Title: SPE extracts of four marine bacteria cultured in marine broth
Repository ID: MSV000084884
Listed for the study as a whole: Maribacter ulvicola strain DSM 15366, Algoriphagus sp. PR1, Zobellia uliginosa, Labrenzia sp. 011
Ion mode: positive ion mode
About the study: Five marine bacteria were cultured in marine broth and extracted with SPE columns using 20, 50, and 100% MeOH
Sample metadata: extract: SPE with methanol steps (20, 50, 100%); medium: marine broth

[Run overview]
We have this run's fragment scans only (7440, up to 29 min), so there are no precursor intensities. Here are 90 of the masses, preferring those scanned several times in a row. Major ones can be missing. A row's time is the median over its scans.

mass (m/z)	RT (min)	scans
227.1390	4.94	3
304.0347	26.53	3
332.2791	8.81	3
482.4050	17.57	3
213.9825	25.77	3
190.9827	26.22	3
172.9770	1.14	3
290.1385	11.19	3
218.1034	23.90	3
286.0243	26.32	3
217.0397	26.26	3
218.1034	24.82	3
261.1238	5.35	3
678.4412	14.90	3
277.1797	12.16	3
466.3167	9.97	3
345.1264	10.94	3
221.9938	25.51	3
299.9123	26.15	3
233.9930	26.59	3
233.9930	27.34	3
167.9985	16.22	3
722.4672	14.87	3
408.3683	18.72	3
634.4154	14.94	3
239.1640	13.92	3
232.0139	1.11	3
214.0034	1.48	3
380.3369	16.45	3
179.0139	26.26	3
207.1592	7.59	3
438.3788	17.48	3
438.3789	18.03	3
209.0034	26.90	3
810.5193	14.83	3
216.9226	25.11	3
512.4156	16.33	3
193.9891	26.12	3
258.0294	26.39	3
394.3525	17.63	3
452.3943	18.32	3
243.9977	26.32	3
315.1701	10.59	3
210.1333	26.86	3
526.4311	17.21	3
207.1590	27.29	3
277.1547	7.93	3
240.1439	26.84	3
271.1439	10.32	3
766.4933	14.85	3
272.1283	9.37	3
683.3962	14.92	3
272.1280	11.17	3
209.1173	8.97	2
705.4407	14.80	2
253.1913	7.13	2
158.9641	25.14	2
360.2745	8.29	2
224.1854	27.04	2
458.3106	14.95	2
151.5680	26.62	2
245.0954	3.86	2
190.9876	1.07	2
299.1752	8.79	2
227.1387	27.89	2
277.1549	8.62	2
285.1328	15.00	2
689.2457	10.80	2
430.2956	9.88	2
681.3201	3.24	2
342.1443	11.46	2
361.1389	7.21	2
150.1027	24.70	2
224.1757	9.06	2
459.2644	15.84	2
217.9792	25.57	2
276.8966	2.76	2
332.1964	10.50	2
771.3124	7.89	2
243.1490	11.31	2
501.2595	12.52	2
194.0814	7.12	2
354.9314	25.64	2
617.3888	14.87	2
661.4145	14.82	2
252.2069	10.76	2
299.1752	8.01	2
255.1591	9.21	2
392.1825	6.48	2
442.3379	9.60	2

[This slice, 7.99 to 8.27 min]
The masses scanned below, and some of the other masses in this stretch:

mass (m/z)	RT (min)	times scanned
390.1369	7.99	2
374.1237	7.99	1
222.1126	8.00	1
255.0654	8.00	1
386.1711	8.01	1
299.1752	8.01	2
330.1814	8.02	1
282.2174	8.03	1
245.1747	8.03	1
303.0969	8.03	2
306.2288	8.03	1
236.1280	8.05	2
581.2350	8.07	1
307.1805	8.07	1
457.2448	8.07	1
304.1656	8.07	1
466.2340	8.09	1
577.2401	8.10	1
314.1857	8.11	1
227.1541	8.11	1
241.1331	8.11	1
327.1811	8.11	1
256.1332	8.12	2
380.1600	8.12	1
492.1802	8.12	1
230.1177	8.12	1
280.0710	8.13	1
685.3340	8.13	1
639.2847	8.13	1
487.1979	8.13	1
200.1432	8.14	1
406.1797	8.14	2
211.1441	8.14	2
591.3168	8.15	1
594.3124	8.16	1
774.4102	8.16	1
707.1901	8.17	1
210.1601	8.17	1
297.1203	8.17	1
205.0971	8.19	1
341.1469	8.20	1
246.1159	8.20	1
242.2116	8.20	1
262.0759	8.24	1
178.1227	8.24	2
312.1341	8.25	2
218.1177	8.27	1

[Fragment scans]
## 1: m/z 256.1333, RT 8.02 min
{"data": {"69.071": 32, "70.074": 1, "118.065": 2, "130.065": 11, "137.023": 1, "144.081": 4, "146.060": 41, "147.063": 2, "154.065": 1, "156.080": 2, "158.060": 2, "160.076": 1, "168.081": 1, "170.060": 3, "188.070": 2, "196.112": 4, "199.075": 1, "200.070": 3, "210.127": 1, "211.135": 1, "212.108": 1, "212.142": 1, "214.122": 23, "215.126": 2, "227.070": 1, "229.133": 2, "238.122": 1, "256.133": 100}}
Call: Composition C16H18NO2+; not identified further. Class: Indoles and derivatives.
Annotated peaks:
69.071 C5H9+
118.065 C8H8N+
130.065 C9H8N+
144.081 C10H10N+
146.060 C9H8NO+
156.080 C11H10N+
158.060 C10H8NO+
170.060 C11H8NO+
196.112 C14H14N+
200.070 C12H10NO2+
214.122 C14H16NO+
256.133 C16H18NO2+ precursor

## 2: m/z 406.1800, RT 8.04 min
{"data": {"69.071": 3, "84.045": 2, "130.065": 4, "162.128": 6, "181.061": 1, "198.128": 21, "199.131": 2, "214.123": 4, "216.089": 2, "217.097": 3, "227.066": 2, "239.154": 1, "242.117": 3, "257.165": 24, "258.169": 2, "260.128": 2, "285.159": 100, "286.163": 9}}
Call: Tentative composition C20H28N3O4S+.
Annotated peaks:
130.065 C9H8N+
162.128 C11H16N+
198.128 C14H16N+
257.165 C16H21N2O+
285.159 C17H21N2O2+

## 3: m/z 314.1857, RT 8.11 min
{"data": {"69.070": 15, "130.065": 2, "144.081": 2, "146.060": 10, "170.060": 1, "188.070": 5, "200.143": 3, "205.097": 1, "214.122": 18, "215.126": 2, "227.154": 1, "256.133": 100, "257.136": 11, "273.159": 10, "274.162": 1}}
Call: Tentative composition C18H24N3O2+.
Ranked candidates for C18H23N3O2 [M+H]+:
C=C1NC(C)=C(C(=O)N2CCCCC2)C(c2ccc(O)cc2)N1: 0.28
none of these: 0.72
Annotated peaks:
69.070 C5H9+
146.060 C9H8NO+
188.070 C11H10NO2+
214.122 C14H16NO+
256.133 C16H18NO2+
273.159 C16H21N2O2+

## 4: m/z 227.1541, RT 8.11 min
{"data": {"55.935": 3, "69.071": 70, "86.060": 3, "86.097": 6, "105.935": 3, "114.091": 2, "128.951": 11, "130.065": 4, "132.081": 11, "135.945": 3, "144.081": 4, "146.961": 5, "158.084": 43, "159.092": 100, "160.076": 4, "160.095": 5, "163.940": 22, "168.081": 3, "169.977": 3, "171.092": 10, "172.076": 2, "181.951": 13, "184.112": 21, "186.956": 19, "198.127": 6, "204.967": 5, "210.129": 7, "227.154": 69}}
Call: Likely formula C15H18N2 ([M+H]+, ion C15H19N2+).
Annotated peaks:
69.071 C5H9+
86.097 C5H12N+
130.065 C9H8N+
132.081 C9H10N+
144.081 C10H10N+
158.084 C10H10N2+•
159.092 C10H11N2+
171.092 C11H11N2+
184.112 C13H14N+
198.127 C14H16N+
210.129 C15H16N+
227.154 C15H19N2+ precursor

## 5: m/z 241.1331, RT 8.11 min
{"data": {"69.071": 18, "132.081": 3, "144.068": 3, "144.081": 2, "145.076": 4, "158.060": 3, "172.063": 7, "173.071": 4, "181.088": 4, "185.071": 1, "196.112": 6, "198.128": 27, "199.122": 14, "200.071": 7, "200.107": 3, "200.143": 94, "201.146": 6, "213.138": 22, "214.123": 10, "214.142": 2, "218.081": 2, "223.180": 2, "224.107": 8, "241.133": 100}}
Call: Tentative composition C15H17N2O+.

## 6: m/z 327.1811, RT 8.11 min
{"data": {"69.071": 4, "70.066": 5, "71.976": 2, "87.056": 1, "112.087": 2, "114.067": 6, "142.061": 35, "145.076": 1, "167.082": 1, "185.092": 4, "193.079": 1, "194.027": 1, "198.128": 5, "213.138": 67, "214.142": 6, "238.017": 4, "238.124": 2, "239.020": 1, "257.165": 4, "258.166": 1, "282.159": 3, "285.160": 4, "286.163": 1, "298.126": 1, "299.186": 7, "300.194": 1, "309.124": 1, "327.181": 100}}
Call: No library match. Formula candidates: C18H23N4O2+, score 0.38. Neutral losses: CO to 299.186. Low-mass fragments fit 70.066 C4H8N+, 69.071 C5H9+.

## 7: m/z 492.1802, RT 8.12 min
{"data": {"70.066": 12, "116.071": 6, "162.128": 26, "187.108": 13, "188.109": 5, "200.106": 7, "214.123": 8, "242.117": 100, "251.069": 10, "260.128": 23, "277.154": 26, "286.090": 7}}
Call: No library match. Formula candidates: C23H30N3O7S+, score 0.11. Low-mass fragments fit 162.128 C11H16N+, 116.071 C5H10NO2+, 70.066 C4H8N+.

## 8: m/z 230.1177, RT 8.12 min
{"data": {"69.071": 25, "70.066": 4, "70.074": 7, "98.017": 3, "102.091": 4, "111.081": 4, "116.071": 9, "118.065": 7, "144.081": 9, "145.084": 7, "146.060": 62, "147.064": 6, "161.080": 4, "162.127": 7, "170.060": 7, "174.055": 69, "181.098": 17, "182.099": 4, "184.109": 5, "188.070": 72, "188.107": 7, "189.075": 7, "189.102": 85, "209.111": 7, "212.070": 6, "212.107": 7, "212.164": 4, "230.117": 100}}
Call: Composition C14H16NO2+; not identified further.
Annotated peaks:
69.071 C5H9+
70.066 C4H8N+
111.081 C7H11O+
116.071 C5H10NO2+
118.065 C8H8N+
144.081 C10H10N+
146.060 C9H8NO+
170.060 C11H8NO+
174.055 C10H8NO2+
188.070 C11H10NO2+
188.107 C12H14NO+
212.107 C14H14NO+
230.117 C14H16NO2+ precursor

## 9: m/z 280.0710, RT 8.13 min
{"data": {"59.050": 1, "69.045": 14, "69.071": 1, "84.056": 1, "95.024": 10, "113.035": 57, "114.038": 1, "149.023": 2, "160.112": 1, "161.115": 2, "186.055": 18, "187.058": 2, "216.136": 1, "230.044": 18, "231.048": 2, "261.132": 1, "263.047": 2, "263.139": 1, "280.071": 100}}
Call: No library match. No confident formula. Low-mass fragments fit 113.035 C4H5N2O2+, 95.024 C4H3N2O+, 69.045 C3H5N2+.

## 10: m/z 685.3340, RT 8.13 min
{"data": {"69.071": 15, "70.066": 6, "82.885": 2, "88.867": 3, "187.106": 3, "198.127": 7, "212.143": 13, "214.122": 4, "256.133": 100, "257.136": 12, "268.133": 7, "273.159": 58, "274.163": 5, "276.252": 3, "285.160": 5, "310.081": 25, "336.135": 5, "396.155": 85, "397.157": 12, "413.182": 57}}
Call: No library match. No confident formula. Low-mass fragments fit 70.066 C4H8N+, 69.071 C5H9+.

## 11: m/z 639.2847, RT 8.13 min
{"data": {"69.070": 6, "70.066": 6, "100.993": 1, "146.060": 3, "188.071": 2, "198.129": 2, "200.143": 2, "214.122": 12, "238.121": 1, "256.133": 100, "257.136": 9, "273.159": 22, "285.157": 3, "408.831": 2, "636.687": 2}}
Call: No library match. No confident formula. Low-mass fragments fit 70.066 C4H8N+, 69.070 C5H9+.

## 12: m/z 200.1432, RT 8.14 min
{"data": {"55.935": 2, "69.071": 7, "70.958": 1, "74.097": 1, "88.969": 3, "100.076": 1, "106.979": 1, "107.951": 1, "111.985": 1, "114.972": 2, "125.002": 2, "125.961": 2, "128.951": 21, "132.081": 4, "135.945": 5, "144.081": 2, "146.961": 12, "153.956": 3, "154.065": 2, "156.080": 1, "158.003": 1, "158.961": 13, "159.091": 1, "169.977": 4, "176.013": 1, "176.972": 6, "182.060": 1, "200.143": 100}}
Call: Reads as inorganic or metal-containing ion.

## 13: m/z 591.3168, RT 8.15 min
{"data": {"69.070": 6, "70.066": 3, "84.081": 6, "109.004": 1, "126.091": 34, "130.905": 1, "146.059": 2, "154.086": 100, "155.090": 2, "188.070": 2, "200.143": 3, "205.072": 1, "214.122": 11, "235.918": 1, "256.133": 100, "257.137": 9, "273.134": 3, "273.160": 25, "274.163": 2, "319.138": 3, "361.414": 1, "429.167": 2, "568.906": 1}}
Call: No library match. No confident formula. Low-mass fragments fit 126.091 C7H12NO+, 84.081 C5H10N+, 69.070 C5H9+.

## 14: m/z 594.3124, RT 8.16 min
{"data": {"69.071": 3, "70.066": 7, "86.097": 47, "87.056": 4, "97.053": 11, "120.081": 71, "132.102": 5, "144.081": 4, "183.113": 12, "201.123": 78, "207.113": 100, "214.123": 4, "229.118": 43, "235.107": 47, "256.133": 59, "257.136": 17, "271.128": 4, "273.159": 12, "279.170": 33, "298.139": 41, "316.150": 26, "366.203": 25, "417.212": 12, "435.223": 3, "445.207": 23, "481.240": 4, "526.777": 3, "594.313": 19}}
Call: Likely formula C28H43N5O9 ([M+H]+, ion C28H44N5O9+). Class: Polypeptides.
Annotated peaks:
70.066 C4H8N+
86.097 C5H12N+
120.081 C8H10N+
132.102 C6H14NO2+
183.113 C9H15N2O2+
201.123 C9H17N2O3+
207.113 C11H15N2O2+
229.118 C10H17N2O4+
235.107 C12H15N2O3+
256.133 C16H18NO2+
273.159 C16H21N2O2+
279.170 C15H23N2O3+
298.139 C13H20N3O5+
316.150 C13H22N3O6+
366.203 C18H28N3O5+
445.207 C22H29N4O6+
594.313 C28H44N5O9+ precursor

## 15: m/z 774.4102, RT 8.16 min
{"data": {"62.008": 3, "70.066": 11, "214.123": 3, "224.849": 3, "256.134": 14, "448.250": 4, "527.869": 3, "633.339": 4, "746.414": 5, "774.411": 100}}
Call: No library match. No confident formula. Neutral losses: CO to 746.414. Low-mass fragments fit 70.066 C4H8N+.

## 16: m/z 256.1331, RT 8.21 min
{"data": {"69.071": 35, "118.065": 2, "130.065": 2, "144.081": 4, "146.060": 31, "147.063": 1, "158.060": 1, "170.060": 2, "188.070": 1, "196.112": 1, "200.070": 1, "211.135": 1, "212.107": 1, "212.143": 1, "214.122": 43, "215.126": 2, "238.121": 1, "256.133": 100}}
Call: Composition C16H18NO2+; not identified further. Class: Indoles and derivatives.
Annotated peaks:
69.071 C5H9+
130.065 C9H8N+
144.081 C10H10N+
146.060 C9H8NO+
170.060 C11H8NO+
214.122 C14H16NO+
256.133 C16H18NO2+ precursor

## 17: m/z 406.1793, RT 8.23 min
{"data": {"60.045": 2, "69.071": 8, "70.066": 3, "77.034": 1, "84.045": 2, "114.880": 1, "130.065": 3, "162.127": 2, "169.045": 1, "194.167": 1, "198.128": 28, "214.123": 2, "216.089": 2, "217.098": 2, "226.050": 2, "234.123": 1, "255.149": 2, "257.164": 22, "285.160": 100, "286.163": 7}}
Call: Tentative composition C20H28N3O4S+.
Annotated peaks:
69.071 C5H9+
198.128 C14H16N+
257.164 C16H21N2O+
285.160 C17H21N2O2+

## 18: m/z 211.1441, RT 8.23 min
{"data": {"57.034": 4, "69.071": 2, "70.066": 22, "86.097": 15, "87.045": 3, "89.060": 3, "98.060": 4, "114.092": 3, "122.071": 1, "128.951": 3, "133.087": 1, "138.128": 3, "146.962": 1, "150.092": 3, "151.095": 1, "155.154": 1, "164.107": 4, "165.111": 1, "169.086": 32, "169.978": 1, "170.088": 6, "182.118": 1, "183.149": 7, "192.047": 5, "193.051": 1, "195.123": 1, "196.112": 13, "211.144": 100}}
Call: Composition C11H19N2O2+; not identified further. Class: Carboxylic acids and derivatives.
Annotated peaks:
57.034 C3H5O+
69.071 C5H9+
70.066 C4H8N+
86.097 C5H12N+
87.045 C4H7O2+
98.060 C5H8NO+
114.092 C6H12NO+
138.128 C9H16N+
150.092 C9H12NO+
164.107 C10H14NO+
183.149 C10H19N2O+
211.144 C11H19N2O2+ precursor

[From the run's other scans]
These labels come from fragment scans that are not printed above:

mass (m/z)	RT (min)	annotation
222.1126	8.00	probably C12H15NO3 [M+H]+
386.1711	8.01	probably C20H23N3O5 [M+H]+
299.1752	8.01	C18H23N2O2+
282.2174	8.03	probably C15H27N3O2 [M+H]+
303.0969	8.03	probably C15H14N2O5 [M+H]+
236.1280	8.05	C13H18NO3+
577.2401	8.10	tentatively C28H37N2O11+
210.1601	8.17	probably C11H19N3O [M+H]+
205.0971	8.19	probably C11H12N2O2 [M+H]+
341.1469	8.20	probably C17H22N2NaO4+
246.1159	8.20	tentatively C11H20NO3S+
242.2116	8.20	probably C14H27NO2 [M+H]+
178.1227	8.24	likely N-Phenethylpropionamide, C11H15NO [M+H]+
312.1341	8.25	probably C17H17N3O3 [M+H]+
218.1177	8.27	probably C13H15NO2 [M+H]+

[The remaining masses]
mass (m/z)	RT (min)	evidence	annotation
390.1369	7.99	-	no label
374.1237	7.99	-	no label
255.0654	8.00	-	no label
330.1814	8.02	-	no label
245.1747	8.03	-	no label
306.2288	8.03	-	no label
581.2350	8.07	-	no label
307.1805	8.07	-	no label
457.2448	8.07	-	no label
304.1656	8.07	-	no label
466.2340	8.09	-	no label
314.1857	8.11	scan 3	tentatively C18H24N3O2+
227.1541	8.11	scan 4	probably C15H18N2 [M+H]+
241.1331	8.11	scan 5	tentatively C15H17N2O+
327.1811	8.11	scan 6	no label
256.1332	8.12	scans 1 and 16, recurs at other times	C16H18NO2+ (perhaps background, or a peak's tail)
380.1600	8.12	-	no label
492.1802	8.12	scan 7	no label
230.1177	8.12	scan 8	C14H16NO2+
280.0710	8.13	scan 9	no label
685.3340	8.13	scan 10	no label
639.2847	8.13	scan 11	no label
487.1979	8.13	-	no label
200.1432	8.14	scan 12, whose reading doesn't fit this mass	no label
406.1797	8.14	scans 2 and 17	tentatively C20H28N3O4S+
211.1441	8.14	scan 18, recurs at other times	C11H19N2O2+ (perhaps background, or a peak's tail)
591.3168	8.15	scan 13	no label
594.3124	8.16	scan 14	probably C28H43N5O9 [M+H]+
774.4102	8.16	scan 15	no label
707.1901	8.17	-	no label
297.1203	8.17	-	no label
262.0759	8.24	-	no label